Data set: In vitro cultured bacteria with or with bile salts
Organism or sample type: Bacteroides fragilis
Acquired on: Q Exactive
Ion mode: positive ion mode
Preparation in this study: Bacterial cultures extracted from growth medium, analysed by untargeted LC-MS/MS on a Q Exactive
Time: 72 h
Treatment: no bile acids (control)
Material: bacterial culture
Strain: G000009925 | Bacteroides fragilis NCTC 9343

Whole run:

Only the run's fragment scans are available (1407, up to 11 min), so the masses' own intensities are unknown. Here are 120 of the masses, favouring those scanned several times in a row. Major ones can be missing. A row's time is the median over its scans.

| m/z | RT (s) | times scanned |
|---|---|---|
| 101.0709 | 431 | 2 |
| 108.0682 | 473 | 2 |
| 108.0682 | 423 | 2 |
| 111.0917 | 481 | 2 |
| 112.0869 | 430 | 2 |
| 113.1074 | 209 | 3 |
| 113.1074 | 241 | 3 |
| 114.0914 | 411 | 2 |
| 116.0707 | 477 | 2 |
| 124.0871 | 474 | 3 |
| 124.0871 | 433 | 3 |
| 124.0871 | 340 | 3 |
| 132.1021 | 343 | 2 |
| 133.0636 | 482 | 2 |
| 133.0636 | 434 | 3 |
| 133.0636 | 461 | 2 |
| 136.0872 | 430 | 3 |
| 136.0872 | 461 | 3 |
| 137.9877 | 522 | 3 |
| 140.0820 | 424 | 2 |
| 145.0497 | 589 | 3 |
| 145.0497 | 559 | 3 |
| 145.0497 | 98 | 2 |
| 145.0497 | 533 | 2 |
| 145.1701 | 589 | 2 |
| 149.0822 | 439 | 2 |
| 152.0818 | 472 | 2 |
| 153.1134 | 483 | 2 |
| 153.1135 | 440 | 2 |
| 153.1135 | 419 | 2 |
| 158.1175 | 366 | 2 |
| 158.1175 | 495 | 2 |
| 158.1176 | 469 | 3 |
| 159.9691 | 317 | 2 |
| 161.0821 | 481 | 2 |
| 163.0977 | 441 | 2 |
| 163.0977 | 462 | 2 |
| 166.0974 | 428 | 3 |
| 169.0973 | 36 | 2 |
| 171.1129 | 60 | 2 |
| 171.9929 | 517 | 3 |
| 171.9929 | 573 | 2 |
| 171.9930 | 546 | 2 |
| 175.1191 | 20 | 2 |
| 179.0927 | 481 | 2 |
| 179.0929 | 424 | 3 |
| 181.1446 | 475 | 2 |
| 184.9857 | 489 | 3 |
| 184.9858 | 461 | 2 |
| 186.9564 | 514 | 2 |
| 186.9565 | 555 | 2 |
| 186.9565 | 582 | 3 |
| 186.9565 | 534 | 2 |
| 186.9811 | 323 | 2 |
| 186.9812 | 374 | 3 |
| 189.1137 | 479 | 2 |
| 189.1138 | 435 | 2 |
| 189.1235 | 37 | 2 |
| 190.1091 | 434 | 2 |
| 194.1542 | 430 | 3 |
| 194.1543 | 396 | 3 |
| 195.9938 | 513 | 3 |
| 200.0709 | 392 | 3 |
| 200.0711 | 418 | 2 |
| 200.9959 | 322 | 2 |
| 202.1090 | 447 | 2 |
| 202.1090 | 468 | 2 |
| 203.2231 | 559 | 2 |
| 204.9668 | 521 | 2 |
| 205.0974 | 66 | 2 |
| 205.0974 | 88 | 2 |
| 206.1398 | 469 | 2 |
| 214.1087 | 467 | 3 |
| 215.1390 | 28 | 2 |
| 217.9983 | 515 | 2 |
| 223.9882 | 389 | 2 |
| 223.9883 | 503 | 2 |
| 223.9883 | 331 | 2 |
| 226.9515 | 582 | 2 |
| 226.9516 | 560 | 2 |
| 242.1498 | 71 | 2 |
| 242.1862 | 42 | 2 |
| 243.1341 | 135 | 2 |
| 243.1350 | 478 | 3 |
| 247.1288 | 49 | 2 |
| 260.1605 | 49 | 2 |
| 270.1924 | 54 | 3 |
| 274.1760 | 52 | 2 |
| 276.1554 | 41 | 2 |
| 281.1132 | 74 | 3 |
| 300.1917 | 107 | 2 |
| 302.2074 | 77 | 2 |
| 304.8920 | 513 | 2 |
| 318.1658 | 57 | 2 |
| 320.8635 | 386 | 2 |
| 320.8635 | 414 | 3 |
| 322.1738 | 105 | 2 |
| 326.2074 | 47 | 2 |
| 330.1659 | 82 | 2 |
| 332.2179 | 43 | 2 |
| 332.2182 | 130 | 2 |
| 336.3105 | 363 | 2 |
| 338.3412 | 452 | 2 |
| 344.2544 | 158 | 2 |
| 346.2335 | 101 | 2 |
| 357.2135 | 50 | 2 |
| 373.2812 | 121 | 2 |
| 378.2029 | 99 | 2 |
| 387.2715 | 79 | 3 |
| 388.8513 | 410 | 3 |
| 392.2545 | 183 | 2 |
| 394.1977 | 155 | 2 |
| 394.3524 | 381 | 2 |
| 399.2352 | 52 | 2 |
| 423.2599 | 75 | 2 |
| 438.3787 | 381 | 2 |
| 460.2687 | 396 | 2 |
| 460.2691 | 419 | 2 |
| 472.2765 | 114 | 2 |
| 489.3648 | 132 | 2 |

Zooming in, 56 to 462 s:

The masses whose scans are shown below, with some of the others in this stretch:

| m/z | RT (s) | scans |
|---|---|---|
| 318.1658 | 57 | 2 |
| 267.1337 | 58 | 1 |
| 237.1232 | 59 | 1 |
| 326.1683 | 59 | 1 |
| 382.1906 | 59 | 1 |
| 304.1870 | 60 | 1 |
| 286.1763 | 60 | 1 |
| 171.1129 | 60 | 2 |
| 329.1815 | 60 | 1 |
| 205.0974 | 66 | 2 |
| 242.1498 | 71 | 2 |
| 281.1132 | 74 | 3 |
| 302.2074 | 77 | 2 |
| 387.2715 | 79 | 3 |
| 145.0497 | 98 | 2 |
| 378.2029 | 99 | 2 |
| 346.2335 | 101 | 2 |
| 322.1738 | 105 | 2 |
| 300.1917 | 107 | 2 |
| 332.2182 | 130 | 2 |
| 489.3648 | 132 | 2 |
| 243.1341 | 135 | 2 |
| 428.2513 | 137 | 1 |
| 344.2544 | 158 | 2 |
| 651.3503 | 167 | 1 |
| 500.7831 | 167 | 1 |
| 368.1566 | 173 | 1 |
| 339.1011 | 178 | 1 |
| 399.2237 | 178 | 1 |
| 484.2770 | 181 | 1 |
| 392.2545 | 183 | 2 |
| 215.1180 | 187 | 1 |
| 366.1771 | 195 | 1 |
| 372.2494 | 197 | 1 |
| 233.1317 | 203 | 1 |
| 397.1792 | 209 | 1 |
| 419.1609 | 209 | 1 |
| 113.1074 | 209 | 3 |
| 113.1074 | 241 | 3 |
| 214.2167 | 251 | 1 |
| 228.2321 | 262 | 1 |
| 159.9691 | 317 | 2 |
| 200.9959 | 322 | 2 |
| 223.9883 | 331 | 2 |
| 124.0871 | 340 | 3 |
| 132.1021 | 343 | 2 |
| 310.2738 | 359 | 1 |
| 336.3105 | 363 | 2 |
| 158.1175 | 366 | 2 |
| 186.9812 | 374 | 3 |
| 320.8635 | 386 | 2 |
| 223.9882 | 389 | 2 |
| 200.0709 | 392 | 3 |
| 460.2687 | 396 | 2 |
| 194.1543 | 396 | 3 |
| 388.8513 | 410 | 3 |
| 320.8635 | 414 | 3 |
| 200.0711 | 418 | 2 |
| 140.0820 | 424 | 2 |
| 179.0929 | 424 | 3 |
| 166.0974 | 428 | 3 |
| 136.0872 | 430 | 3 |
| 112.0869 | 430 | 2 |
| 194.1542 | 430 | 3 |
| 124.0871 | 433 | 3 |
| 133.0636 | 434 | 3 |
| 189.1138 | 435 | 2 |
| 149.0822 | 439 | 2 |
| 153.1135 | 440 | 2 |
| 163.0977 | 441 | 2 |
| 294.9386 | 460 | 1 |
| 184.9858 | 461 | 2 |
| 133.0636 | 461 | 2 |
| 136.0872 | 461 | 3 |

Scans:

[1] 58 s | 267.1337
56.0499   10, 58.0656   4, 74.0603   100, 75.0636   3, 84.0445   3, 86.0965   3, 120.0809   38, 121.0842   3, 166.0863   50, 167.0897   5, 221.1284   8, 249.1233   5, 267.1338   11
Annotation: Neutral formula C13H18N2O4 ([M+H]+); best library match H-Thr-Phe-OH, SMILES CC(O)C(N)C(=O)NC(Cc1ccccc1)C(=O)O. Belongs to Carboxylic acids and derivatives.
Peak formulas, by exact mass:
- 56.0499 = C3H6N+
- 58.0656 = C3H8N+
- 74.0603 = C3H8NO+
- 84.0445 = C4H6NO+
- 86.0965 = C5H12N+
- 120.0809 = C8H10N+ phenylalanine immonium
- 166.0863 = C9H12NO2+ from *NC(Cc1ccccc1)C(=O)O
- 221.1284 = C12H17N2O2+ (loss of CH2O2)
- 249.1233 = C13H17N2O3+ (loss of H2O)
- 267.1338 = C13H19N2O4+ (precursor)

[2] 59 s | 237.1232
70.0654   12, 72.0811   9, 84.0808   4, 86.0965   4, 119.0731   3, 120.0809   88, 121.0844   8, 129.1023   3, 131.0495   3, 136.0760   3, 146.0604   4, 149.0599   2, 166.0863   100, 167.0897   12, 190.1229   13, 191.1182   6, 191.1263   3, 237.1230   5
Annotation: C12H17N2O3+; most likely C12H16N2O3 as [M+H]+. No structure assigned. Likely class: Carboxylic acids and derivatives.
Peak formulas, by exact mass:
- 70.0654 = C4H8N+
- 72.0811 = C4H10N+
- 84.0808 = C5H10N+
- 86.0965 = C5H12N+
- 120.0809 = C8H10N+
- 166.0863 = C9H12NO2+ (loss of C3H5NO)
- 191.1182 = C11H15N2O+ (loss of CH2O2)
- 237.1230 = C12H17N2O3+ (precursor)
Candidates for C12H16N2O3 [M+H]+, with the chance of each:
- Ala-phe, CC(N)C(=O)NC(Cc1ccccc1)C(=O)O: 0.30
- none of these: 0.70

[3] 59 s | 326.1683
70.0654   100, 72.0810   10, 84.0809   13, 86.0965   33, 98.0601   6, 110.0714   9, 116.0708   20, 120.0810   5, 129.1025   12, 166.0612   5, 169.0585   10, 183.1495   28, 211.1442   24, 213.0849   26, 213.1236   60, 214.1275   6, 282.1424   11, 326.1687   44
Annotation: C13H25N3NaO5+; most likely C13H25N3O5 as [M+Na]+. No structure assigned.
Peak formulas, by exact mass:
- 70.0654 = C4H8N+
- 72.0810 = C4H10N+
- 84.0809 = C5H10N+
- 86.0965 = C5H12N+
- 98.0601 = C5H8NO+
- 110.0714 = C5H8N3+
- 116.0708 = C5H10NO2+
- 120.0810 = C8H10N+
- 129.1025 = C6H13N2O+
- 166.0612 = C7H8N3O2+
- 169.0585 = C5H10N2NaO3+
- 183.1495 = C10H19N2O+
- 211.1442 = C11H19N2O2+
- 213.0849 = C7H14N2NaO4+
- 213.1236 = C10H17N2O3+
- 282.1424 = C11H21N3NaO4+ (loss of C2H4O)
- 326.1687 = C13H25N3NaO5+ (precursor)

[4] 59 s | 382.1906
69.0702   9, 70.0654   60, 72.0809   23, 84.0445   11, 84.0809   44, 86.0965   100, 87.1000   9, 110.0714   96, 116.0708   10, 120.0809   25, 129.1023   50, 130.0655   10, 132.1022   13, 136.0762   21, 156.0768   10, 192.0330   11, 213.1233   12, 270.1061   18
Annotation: C15H29N2O9+; most likely C15H28N2O9 as [M+H]+. No structure assigned. The selected precursor is its M+1 isotope peak.

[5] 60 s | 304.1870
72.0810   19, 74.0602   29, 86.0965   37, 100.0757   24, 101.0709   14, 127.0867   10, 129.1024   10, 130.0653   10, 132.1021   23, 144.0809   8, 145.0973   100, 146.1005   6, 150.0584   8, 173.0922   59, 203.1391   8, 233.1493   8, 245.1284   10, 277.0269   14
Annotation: Elutes with scan 3, and the two masses fit one molecule, C13H25N3O5, as [M+Na]+ there and [M+H]+ here. The ion is then C13H26N3O5+.
Peak formulas, by exact mass:
- 72.0810 = C4H10N+
- 74.0602 = C3H8NO+
- 86.0965 = C5H12N+
- 100.0757 = C5H10NO+
- 101.0709 = C4H9N2O+
- 127.0867 = C6H11N2O+
- 129.1024 = C6H13N2O+
- 130.0653 = C9H8N+
- 132.1021 = C6H14NO2+
- 144.0809 = C10H10N+
- 145.0973 = C6H13N2O2+
- 173.0922 = C7H13N2O3+
- 203.1391 = C9H19N2O3+
- 233.1493 = C10H21N2O4+ (loss of C3H5NO)
Candidates for C13H25N3O5 [M+H]+, with the chance of each:
- Thr-Ala-Ile, CCC(C)C(NC(=O)C(C)NC(=O)C(N)C(C)O)C(=O)O: 0.09
- Thr-Ala-Leu, CC(C)CC(NC(=O)C(C)NC(=O)C(N)C(C)O)C(=O)O: 0.05
- Ala-Thr-Ile, CCC(C)C(NC(=O)C(NC(=O)C(C)N)C(C)O)C(=O)O: 0.03
- none of these: 0.83

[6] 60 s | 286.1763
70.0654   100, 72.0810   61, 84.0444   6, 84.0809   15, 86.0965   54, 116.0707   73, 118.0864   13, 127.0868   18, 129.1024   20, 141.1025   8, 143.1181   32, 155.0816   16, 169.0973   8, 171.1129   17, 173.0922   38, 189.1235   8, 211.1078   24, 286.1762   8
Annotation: C13H24N3O4+; most likely C13H23N3O4 as [M+H]+. No structure assigned.
Peak formulas, by exact mass:
- 70.0654 = C4H8N+
- 72.0810 = C4H10N+
- 84.0444 = C4H6NO+
- 84.0809 = C5H10N+
- 86.0965 = C5H12N+
- 116.0707 = C5H10NO2+
- 118.0864 = C5H12NO2+
- 127.0868 = C6H11N2O+
- 129.1024 = C6H13N2O+
- 141.1025 = C7H13N2O+
- 143.1181 = C7H15N2O+
- 155.0816 = C7H11N2O2+
- 169.0973 = C8H13N2O2+
- 171.1129 = C8H15N2O2+
- 173.0922 = C7H13N2O3+
- 189.1235 = C8H17N2O3+ (loss of C5H7NO)
- 211.1078 = C10H15N2O3+ (loss of C3H9NO)
- 286.1762 = C13H24N3O4+ (precursor)
Candidates for C13H23N3O4 [M+H]+, with the chance of each:
- Gly-Pro-Ile, CCC(C)C(NC(=O)C1CCCN1C(=O)CN)C(=O)O: 0.15
- Gly-Pro-Leu, CC(C)CC(NC(=O)C1CCCN1C(=O)CN)C(=O)O: 0.10
- none of these: 0.75

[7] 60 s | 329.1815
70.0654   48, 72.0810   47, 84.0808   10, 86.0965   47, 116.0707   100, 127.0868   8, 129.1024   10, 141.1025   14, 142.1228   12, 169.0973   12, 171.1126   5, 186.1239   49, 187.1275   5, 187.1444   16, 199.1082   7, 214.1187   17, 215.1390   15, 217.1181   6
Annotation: Tentatively Asn-Val-Pro, CC(C)C(NC(=O)C(N)CC(N)=O)C(=O)N1CCCC1C(=O)O or a related isomer (C14H24N4O5, [M+H]+). Likely class: Carboxylic acids and derivatives.
Peak formulas, by exact mass:
- 70.0654 = C4H8N+
- 72.0810 = C4H10N+
- 84.0808 = C5H10N+
- 86.0965 = C5H12N+
- 116.0707 = C5H10NO2+
- 127.0868 = C6H11N2O+
- 129.1024 = C6H13N2O+
- 141.1025 = C7H13N2O+
- 142.1228 = C8H16NO+
- 169.0973 = C8H13N2O2+
- 171.1126 = C8H15N2O2+
- 186.1239 = C8H16N3O2+
- 187.1444 = C9H19N2O2+
- 199.1082 = C9H15N2O3+
- 214.1187 = C9H16N3O3+
- 215.1390 = C10H19N2O3+
- 217.1181 = C9H17N2O4+

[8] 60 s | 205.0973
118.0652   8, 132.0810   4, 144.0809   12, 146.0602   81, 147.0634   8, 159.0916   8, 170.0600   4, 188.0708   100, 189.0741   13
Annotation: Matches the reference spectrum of Tryptophan. Formula C11H12N2O2, ion [M+H]+, structure NC(Cc1c[nH]c2ccccc12)C(=O)O. Alternative with the same formula: O=C(O)CNCc1c[nH]c2ccccc12. Belongs to Indoles and derivatives.
Peak formulas, by exact mass:
- 118.0652 = C8H8N+ (loss of C3H5NO2)
- 132.0810 = C9H10N+ (loss of C2H3NO2)
- 144.0809 = C10H10N+ (loss of CH3NO2)
- 146.0602 = C9H8NO+ (loss of C2H5NO)
- 159.0916 = C10H11N2+ (loss of CH2O2)
- 170.0600 = C11H8NO+ (loss of H2O + NH3)
- 188.0708 = C11H10NO2+ (loss of NH3)

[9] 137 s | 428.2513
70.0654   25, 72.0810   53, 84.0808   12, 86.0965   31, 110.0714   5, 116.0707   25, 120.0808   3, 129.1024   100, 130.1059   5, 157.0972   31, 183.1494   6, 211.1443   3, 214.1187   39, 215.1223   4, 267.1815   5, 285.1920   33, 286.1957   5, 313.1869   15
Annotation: Tentatively CC(C)C(NC(=O)CN)C(=O)NCC(=O)NC(C(=O)N1CCCC1C(=O)O)C(C)C or a related isomer (C19H33N5O6, [M+H]+). Likely class: Polypeptides.
Peak formulas, by exact mass:
- 70.0654 = C4H8N+
- 72.0810 = C4H10N+
- 84.0808 = C5H10N+
- 86.0965 = C5H12N+
- 110.0714 = C5H8N3+
- 116.0707 = C5H10NO2+
- 129.1024 = C6H13N2O+
- 157.0972 = C7H13N2O2+
- 183.1494 = C10H19N2O+
- 214.1187 = C9H16N3O3+
- 285.1920 = C13H25N4O3+
- 313.1869 = C14H25N4O4+

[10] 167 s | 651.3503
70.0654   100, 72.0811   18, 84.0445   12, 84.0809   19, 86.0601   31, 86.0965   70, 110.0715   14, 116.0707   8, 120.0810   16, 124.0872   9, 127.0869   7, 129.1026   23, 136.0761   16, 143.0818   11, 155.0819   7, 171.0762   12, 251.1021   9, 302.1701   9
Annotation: Tentative composition C34H47N6O7+. The call may need more than this one scan.
Peak formulas, by exact mass:
- 70.0654 = C4H8N+
- 72.0811 = C4H10N+
- 84.0445 = C4H6NO+
- 84.0809 = C5H10N+
- 86.0601 = C4H8NO+
- 86.0965 = C5H12N+
- 110.0715 = C5H8N3+
- 116.0707 = C5H10NO2+
- 120.0810 = C8H10N+
- 124.0872 = C6H10N3+
- 127.0869 = C6H11N2O+
- 129.1026 = C6H13N2O+
- 136.0761 = C8H10NO+
- 143.0818 = C6H11N2O2+
- 155.0819 = C7H11N2O2+
- 171.0762 = C7H11N2O3+
- 251.1021 = C12H15N2O4+

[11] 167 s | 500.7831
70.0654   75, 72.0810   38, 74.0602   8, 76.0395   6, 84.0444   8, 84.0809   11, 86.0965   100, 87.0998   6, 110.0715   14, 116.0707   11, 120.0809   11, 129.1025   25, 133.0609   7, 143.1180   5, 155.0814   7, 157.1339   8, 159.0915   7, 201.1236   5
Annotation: Fragments with one fitting formula: 159.0915 C10H11N2+, 157.1339 C8H17N2O+, 143.1180 C7H15N2O+, 129.1025 C6H13N2O+, 120.0809 C8H10N+, 116.0707 C5H10NO2+, 110.0715 C5H8N3+, 86.0965 C5H12N+, 84.0809 C5H10N+, 84.0444 C4H6NO+, 76.0395 C2H6NO2+, 74.0602 C3H8NO+, 72.0810 C4H10N+, 70.0654 C4H8N+. Possible markers: 86.0965 (leucine or isoleucine immonium), 70.0654 (proline immonium). Formula: undetermined. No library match.

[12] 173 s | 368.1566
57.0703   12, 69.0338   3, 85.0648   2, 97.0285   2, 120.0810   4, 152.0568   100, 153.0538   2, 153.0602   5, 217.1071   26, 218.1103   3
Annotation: C15H22N5O6+; most likely C15H21N5O6 as [M+H]+. No structure assigned. Likely class: Purine nucleosides.
Peak formulas, by exact mass:
- 57.0703 = C4H9+
- 152.0568 = C5H6N5O+
- 217.1071 = C10H17O5+
Candidates for C15H21N5O6 [M+H]+, with the chance of each:
- CC(C)CC(=O)Nc1nc2c(ncn2C2OC(CO)C(O)C2O)c(=O)[nH]1 (in silico): 0.16
- none of these: 0.84

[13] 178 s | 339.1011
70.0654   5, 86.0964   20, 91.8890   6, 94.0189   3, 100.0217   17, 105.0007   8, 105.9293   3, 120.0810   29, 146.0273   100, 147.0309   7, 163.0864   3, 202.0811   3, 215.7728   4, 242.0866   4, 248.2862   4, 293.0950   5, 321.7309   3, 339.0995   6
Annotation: C15H19N2O5S+; most likely C15H18N2O5S as [M+H]+. No structure assigned. Likely class: Carboxylic acids and derivatives.
Peak formulas, by exact mass:
- 70.0654 = C4H8N+
- 86.0964 = C5H12N+
- 100.0217 = C4H6NS+
- 105.0007 = C3H5O2S+
- 120.0810 = C8H10N+
- 146.0273 = C5H8NO2S+
- 293.0950 = C14H17N2O3S+ (loss of CH2O2)
- 339.0995 = C15H19N2O5S+ (precursor)
Candidates for C15H18N2O5S [M+H]+, with the chance of each:
- CC1(C(=O)NC(Cc2ccccc2)C(=O)O)NC(C(=O)O)CS1 (in silico): 0.19
- O=C(O)C(Cc1ccccc1)NC(=O)C1CSCC(C(=O)O)N1 (in silico): 0.03
- none of these: 0.78

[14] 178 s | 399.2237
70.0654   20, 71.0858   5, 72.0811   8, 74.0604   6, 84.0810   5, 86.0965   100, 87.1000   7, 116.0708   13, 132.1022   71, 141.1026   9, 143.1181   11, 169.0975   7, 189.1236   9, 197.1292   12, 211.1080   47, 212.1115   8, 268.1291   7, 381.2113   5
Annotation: C18H31N4O6+; most likely C18H30N4O6 as [M+H]+. No structure assigned.
Peak formulas, by exact mass:
- 70.0654 = C4H8N+
- 71.0858 = C5H11+
- 72.0811 = C4H10N+
- 74.0604 = C3H8NO+
- 84.0810 = C5H10N+
- 86.0965 = C5H12N+
- 116.0708 = C5H10NO2+
- 132.1022 = C6H14NO2+
- 141.1026 = C7H13N2O+
- 143.1181 = C7H15N2O+
- 169.0975 = C8H13N2O2+
- 189.1236 = C8H17N2O3+
- 197.1292 = C10H17N2O2+
- 211.1080 = C10H15N2O3+
- 268.1291 = C12H18N3O4+

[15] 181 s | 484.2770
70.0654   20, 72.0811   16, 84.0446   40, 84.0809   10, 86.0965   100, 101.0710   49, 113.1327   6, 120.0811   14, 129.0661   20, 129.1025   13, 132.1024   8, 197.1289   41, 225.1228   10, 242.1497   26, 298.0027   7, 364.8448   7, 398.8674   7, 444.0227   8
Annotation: The ion is C22H38N5O7+.
Peak formulas, by exact mass:
- 70.0654 = C4H8N+
- 72.0811 = C4H10N+
- 84.0446 = C4H6NO+
- 84.0809 = C5H10N+
- 86.0965 = C5H12N+
- 101.0710 = C4H9N2O+
- 113.1327 = C8H17+
- 120.0811 = C8H10N+
- 129.0661 = C5H9N2O2+
- 129.1025 = C6H13N2O+
- 132.1024 = C6H14NO2+
- 197.1289 = C10H17N2O2+
- 225.1228 = C11H17N2O3+
- 242.1497 = C11H20N3O3+

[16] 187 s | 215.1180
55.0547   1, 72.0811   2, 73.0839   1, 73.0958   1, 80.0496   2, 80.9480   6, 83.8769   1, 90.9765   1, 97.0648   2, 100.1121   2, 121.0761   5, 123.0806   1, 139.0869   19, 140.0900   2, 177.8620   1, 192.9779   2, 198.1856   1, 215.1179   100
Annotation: C13H15N2O+; most likely C13H14N2O as [M+H]+. No structure assigned.
Peak formulas, by exact mass:
- 55.0547 = C4H7+
- 72.0811 = C4H10N+
- 80.0496 = C5H6N+
- 97.0648 = C6H9O+
- 121.0761 = C7H9N2+ (loss of C6H6O)
- 139.0869 = C7H11N2O+ (loss of C6H4)
- 215.1179 = C13H15N2O+ (precursor)

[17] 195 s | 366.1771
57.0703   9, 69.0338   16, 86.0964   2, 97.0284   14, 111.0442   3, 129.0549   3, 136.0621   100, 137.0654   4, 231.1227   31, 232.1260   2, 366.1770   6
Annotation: C16H24N5O5+; most likely C16H23N5O5 as [M+H]+. No structure assigned. Likely class: Purine nucleosides.
Peak formulas, by exact mass:
- 57.0703 = C4H9+
- 69.0338 = C4H5O+
- 97.0284 = C5H5O2+
- 136.0621 = C5H6N5+
- 231.1227 = C11H19O5+
- 366.1770 = C16H24N5O5+ (precursor)

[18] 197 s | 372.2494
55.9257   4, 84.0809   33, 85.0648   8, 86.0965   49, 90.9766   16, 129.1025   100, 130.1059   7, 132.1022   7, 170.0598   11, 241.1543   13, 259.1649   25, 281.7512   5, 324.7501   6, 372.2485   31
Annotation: C18H34N3O5+; most likely C18H33N3O5 as [M+H]+. No structure assigned. Likely class: Carboxylic acids and derivatives.
Peak formulas, by exact mass:
- 84.0809 = C5H10N+
- 85.0648 = C5H9O+
- 86.0965 = C5H12N+
- 129.1025 = C6H13N2O+
- 132.1022 = C6H14NO2+
- 170.0598 = C11H8NO+
- 241.1543 = C12H21N2O3+
- 259.1649 = C12H23N2O4+
- 372.2485 = C18H34N3O5+ (precursor)

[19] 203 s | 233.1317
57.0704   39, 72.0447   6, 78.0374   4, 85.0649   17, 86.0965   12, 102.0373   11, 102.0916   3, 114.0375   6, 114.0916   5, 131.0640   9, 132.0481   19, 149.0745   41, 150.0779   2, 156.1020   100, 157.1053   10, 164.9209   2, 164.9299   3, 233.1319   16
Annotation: C10H21N2O2S+; most likely C10H20N2O2S as [M+H]+. No structure assigned. Likely class: Carboxylic acids and derivatives.
Peak formulas, by exact mass:
- 57.0704 = C4H9+
- 72.0447 = C3H6NO+
- 85.0649 = C5H9O+
- 86.0965 = C5H12N+
- 102.0373 = C4H8NS+
- 114.0375 = C5H8NS+
- 114.0916 = C6H12NO+
- 131.0640 = C5H11N2S+
- 132.0481 = C5H10NOS+
- 149.0745 = C5H13N2OS+ (loss of C5H8O)
- 156.1020 = C8H14NO2+ (loss of C2H7NS)
- 233.1319 = C10H21N2O2S+ (precursor)
Candidates for C10H20N2O2S [M+H]+, with the chance of each:
- CCC(C)C(=O)NCCC(=O)NCCS (in silico): 0.15
- none of these: 0.85

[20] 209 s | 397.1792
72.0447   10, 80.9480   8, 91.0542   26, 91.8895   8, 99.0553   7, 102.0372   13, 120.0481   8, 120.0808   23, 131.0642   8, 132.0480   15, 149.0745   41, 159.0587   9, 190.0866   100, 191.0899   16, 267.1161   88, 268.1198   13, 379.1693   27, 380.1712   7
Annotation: C19H29N2O5S+; most likely C19H28N2O5S as [M+H]+. No structure assigned.
Peak formulas, by exact mass:
- 72.0447 = C3H6NO+
- 91.0542 = C7H7+
- 99.0553 = C4H7N2O+
- 102.0372 = C4H8NS+
- 120.0481 = C4H10NOS+
- 120.0808 = C8H10N+
- 131.0642 = C5H11N2S+
- 132.0480 = C5H10NOS+
- 149.0745 = C5H13N2OS+
- 159.0587 = C6H11N2OS+
- 190.0866 = C11H12NO2+
- 267.1161 = C13H19N2O2S+
- 379.1693 = C19H27N2O4S+ (loss of H2O)
Candidates for C19H28N2O5S [M+H]+, with the chance of each:
- CC(C)(CO)C(O)C(=O)NCCC(=O)NCCSC(=O)Cc1ccccc1 (in silico): 0.21
- none of these: 0.79

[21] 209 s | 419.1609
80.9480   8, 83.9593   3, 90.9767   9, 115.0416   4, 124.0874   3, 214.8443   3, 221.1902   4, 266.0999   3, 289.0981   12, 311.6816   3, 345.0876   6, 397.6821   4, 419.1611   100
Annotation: Comes out with scan 20, and together they fit one molecule, C19H28N2O5S, as [M+H]+ there and [M+Na]+ here. That would make the ion C19H28N2NaO5S+.
Peak formulas, by exact mass:
- 115.0416 = C8H5N+•
- 221.1902 = C15H25O+
- 289.0981 = C13H18N2NaO2S+
- 345.0876 = C15H18N2NaO4S+ (loss of C4H10O)
- 419.1611 = C19H28N2NaO5S+ (precursor)

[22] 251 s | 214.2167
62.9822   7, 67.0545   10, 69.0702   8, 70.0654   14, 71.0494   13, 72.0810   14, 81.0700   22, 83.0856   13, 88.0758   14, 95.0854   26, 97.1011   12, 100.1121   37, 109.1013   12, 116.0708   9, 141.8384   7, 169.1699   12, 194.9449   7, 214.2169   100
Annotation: The ion is C13H28NO+.
Peak formulas, by exact mass:
- 67.0545 = C5H7+
- 69.0702 = C5H9+
- 70.0654 = C4H8N+
- 71.0494 = C4H7O+
- 72.0810 = C4H10N+
- 81.0700 = C6H9+
- 83.0856 = C6H11+
- 88.0758 = C4H10NO+
- 95.0854 = C7H11+
- 97.1011 = C7H13+
- 100.1121 = C6H14N+
- 109.1013 = C8H13+
- 214.2169 = C13H28NO+ (precursor)

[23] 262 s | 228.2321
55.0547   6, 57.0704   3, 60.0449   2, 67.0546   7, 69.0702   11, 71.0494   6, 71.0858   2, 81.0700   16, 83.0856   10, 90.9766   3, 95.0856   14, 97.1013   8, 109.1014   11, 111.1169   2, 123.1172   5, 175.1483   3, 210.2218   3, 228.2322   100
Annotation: The ion is C14H30NO+.
Peak formulas, by exact mass:
- 55.0547 = C4H7+
- 57.0704 = C4H9+
- 60.0449 = C2H6NO+
- 67.0546 = C5H7+
- 69.0702 = C5H9+
- 71.0494 = C4H7O+
- 71.0858 = C5H11+
- 81.0700 = C6H9+
- 83.0856 = C6H11+
- 95.0856 = C7H11+
- 97.1013 = C7H13+
- 109.1014 = C8H13+
- 111.1169 = C8H15+
- 123.1172 = C9H15+
- 210.2218 = C14H28N+ (loss of H2O)
- 228.2322 = C14H30NO+ (precursor)

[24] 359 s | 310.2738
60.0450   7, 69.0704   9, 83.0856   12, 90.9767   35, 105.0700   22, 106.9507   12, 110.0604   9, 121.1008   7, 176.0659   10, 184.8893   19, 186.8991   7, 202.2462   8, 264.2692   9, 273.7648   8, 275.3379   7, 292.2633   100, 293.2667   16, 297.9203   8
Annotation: The ion is C19H36NO2+.
Peak formulas, by exact mass:
- 60.0450 = C2H6NO+
- 69.0704 = C5H9+
- 83.0856 = C6H11+
- 105.0700 = C8H9+
- 110.0604 = C6H8NO+
- 121.1008 = C9H13+
- 264.2692 = C18H34N+ (loss of CH2O2)
- 292.2633 = C19H34NO+ (loss of H2O)

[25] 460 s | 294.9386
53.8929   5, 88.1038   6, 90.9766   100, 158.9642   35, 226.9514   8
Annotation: Reads as salt cluster ion.

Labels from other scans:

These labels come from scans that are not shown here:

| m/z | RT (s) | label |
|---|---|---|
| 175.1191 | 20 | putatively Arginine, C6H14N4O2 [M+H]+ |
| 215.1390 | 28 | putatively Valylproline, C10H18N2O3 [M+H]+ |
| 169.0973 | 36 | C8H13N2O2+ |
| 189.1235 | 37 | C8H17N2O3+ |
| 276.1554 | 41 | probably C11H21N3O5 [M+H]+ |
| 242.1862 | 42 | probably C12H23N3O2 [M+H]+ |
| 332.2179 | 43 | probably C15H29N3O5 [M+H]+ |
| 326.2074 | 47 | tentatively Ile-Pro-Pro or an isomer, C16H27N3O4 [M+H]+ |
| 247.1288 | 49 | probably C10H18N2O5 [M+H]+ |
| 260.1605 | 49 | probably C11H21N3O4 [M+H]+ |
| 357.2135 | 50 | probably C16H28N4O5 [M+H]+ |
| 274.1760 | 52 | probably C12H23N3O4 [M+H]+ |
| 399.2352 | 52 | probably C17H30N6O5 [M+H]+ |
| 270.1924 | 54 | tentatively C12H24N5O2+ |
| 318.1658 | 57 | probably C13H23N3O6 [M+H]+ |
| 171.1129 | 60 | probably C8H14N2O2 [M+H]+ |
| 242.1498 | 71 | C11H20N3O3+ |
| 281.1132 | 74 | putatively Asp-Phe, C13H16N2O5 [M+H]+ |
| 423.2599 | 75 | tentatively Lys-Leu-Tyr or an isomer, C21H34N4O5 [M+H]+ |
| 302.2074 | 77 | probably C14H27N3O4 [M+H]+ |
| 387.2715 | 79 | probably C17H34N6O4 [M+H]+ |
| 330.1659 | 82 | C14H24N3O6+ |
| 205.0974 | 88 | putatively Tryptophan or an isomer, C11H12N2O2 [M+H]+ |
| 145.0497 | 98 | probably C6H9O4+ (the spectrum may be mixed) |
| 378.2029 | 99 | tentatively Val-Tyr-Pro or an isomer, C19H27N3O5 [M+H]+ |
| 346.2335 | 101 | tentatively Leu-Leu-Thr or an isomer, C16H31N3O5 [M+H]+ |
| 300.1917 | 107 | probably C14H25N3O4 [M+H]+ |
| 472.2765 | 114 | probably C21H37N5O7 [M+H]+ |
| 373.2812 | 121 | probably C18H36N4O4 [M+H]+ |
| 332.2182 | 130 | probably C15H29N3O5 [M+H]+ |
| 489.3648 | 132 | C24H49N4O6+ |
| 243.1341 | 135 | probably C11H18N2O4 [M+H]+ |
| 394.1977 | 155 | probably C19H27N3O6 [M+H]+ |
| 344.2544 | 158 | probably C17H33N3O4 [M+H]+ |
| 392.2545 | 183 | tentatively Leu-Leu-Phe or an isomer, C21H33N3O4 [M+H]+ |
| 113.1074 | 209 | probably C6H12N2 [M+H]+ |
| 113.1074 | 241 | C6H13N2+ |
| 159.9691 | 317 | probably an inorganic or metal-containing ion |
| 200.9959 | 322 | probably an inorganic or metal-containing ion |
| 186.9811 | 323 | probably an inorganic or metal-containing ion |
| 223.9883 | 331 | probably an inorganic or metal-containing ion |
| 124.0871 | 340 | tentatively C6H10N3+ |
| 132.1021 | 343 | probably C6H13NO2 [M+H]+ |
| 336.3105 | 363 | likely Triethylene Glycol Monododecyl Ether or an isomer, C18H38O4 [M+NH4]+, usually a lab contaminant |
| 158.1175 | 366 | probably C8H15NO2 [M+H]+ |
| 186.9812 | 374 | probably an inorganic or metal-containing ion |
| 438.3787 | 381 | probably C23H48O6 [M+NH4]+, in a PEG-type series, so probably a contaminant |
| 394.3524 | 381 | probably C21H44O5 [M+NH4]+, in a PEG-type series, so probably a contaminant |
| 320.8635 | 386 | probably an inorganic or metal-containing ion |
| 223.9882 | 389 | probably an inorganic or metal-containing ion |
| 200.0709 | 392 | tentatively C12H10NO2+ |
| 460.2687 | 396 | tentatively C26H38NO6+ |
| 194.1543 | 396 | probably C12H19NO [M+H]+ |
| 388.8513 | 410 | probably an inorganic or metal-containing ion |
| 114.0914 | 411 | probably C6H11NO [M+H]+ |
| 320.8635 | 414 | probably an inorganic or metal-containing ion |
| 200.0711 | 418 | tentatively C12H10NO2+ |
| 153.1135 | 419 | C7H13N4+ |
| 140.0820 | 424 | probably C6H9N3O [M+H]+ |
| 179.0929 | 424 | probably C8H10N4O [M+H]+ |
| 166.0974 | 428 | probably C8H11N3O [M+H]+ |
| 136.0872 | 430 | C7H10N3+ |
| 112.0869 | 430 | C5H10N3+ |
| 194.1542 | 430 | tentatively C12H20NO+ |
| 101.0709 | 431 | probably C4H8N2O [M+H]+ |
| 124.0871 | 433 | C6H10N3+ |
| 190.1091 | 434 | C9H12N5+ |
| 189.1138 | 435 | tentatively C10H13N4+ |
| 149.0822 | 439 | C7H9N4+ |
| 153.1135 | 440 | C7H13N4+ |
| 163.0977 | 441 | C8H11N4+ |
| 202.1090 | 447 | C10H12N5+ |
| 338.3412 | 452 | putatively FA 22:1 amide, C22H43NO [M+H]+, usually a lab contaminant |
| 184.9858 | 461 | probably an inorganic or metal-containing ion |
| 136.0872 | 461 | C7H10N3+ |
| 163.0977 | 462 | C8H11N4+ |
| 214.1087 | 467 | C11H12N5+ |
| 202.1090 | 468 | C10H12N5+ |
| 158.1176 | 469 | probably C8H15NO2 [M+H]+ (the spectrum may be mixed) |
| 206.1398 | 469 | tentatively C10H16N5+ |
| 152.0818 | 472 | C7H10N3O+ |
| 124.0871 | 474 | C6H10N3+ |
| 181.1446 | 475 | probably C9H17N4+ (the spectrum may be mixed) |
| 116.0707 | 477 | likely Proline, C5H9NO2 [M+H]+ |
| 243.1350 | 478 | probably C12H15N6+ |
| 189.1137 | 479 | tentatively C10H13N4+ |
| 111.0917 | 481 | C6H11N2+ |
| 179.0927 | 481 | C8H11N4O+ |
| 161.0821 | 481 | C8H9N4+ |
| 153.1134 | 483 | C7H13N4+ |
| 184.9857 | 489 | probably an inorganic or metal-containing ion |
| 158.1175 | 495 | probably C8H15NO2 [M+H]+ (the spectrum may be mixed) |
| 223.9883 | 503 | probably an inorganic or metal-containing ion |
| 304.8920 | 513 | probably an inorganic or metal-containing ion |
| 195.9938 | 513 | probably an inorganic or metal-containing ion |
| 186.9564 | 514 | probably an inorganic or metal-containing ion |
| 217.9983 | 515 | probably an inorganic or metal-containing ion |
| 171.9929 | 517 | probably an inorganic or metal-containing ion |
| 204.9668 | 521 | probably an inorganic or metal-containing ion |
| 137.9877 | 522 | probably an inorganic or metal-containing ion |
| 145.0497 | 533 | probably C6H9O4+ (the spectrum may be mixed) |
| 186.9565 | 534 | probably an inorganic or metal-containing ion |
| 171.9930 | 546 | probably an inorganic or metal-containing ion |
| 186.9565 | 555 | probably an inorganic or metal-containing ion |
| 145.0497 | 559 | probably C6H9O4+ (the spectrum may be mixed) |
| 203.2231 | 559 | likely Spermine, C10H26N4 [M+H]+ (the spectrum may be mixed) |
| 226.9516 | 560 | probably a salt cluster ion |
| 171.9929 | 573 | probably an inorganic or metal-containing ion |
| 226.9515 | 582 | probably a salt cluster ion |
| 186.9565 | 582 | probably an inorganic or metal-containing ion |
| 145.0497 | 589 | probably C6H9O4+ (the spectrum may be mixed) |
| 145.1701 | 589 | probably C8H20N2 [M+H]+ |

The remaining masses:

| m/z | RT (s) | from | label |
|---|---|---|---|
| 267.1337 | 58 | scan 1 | putatively H-Thr-Phe-OH, C13H18N2O4 [M+H]+ |
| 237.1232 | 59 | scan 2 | probably C12H16N2O3 [M+H]+ |
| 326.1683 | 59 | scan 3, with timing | probably [M+Na]+ of the molecule that gives 304.1870 (C13H25N3O5) |
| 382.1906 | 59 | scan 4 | perhaps an isotope peak of C15H29N2O9+ |
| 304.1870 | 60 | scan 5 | probably C13H25N3O5 [M+H]+ |
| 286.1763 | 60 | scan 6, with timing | probably [M+H-H2O]+ of the molecule that gives 304.1870 (C13H25N3O5) |
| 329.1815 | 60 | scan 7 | tentatively Asn-Val-Pro or an isomer, C14H24N4O5 [M+H]+ |
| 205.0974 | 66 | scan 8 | putatively Tryptophan or an isomer, C11H12N2O2 [M+H]+ |
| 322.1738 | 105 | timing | probably [M+Na]+ of the molecule that gives 300.1917 (C14H25N3O4) |
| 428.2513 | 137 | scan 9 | tentatively CC(C)C(NC(=O)CN)C(=O)NCC(=O)NC(C(=O)N1CCCC1C(=O)O)C(C)C or an isomer, C19H33N5O6 [M+H]+ |
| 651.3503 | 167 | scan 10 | tentatively C34H47N6O7+ |
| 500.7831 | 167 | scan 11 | not assigned |
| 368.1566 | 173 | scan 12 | probably C15H21N5O6 [M+H]+ |
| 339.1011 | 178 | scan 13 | probably C15H18N2O5S [M+H]+ |
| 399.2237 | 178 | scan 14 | probably C18H30N4O6 [M+H]+ |
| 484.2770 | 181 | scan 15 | C22H38N5O7+ |
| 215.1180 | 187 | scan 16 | probably C13H14N2O [M+H]+ |
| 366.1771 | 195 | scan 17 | probably C16H23N5O5 [M+H]+ |
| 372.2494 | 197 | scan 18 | probably C18H33N3O5 [M+H]+ |
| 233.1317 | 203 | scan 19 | probably C10H20N2O2S [M+H]+ |
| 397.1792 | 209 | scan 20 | probably C19H28N2O5S [M+H]+ |
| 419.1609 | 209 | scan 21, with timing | probably [M+Na]+ of the molecule that gives 397.1792 (C19H28N2O5S) |
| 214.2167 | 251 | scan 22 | C13H28NO+ |
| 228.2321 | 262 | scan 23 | C14H30NO+ |
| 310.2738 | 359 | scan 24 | C19H36NO2+ |
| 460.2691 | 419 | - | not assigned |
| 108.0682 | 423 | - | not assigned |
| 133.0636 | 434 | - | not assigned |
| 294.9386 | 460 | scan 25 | probably a salt cluster ion |
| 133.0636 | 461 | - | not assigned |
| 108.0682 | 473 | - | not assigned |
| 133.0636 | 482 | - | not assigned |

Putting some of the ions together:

- At 60 s, 3 masses probably come from one molecule, C13H25N3O5: 304.1870 [M+H]+, 326.1683 [M+Na]+ and 286.1763 [M+H-H2O]+.
- At 107 s, 2 masses probably come from one molecule, C14H25N3O4: 300.1917 [M+H]+ and 322.1738 [M+Na]+.
- At 209 s, 2 masses probably come from one molecule, C19H28N2O5S: 397.1792 [M+H]+ and 419.1609 [M+Na]+.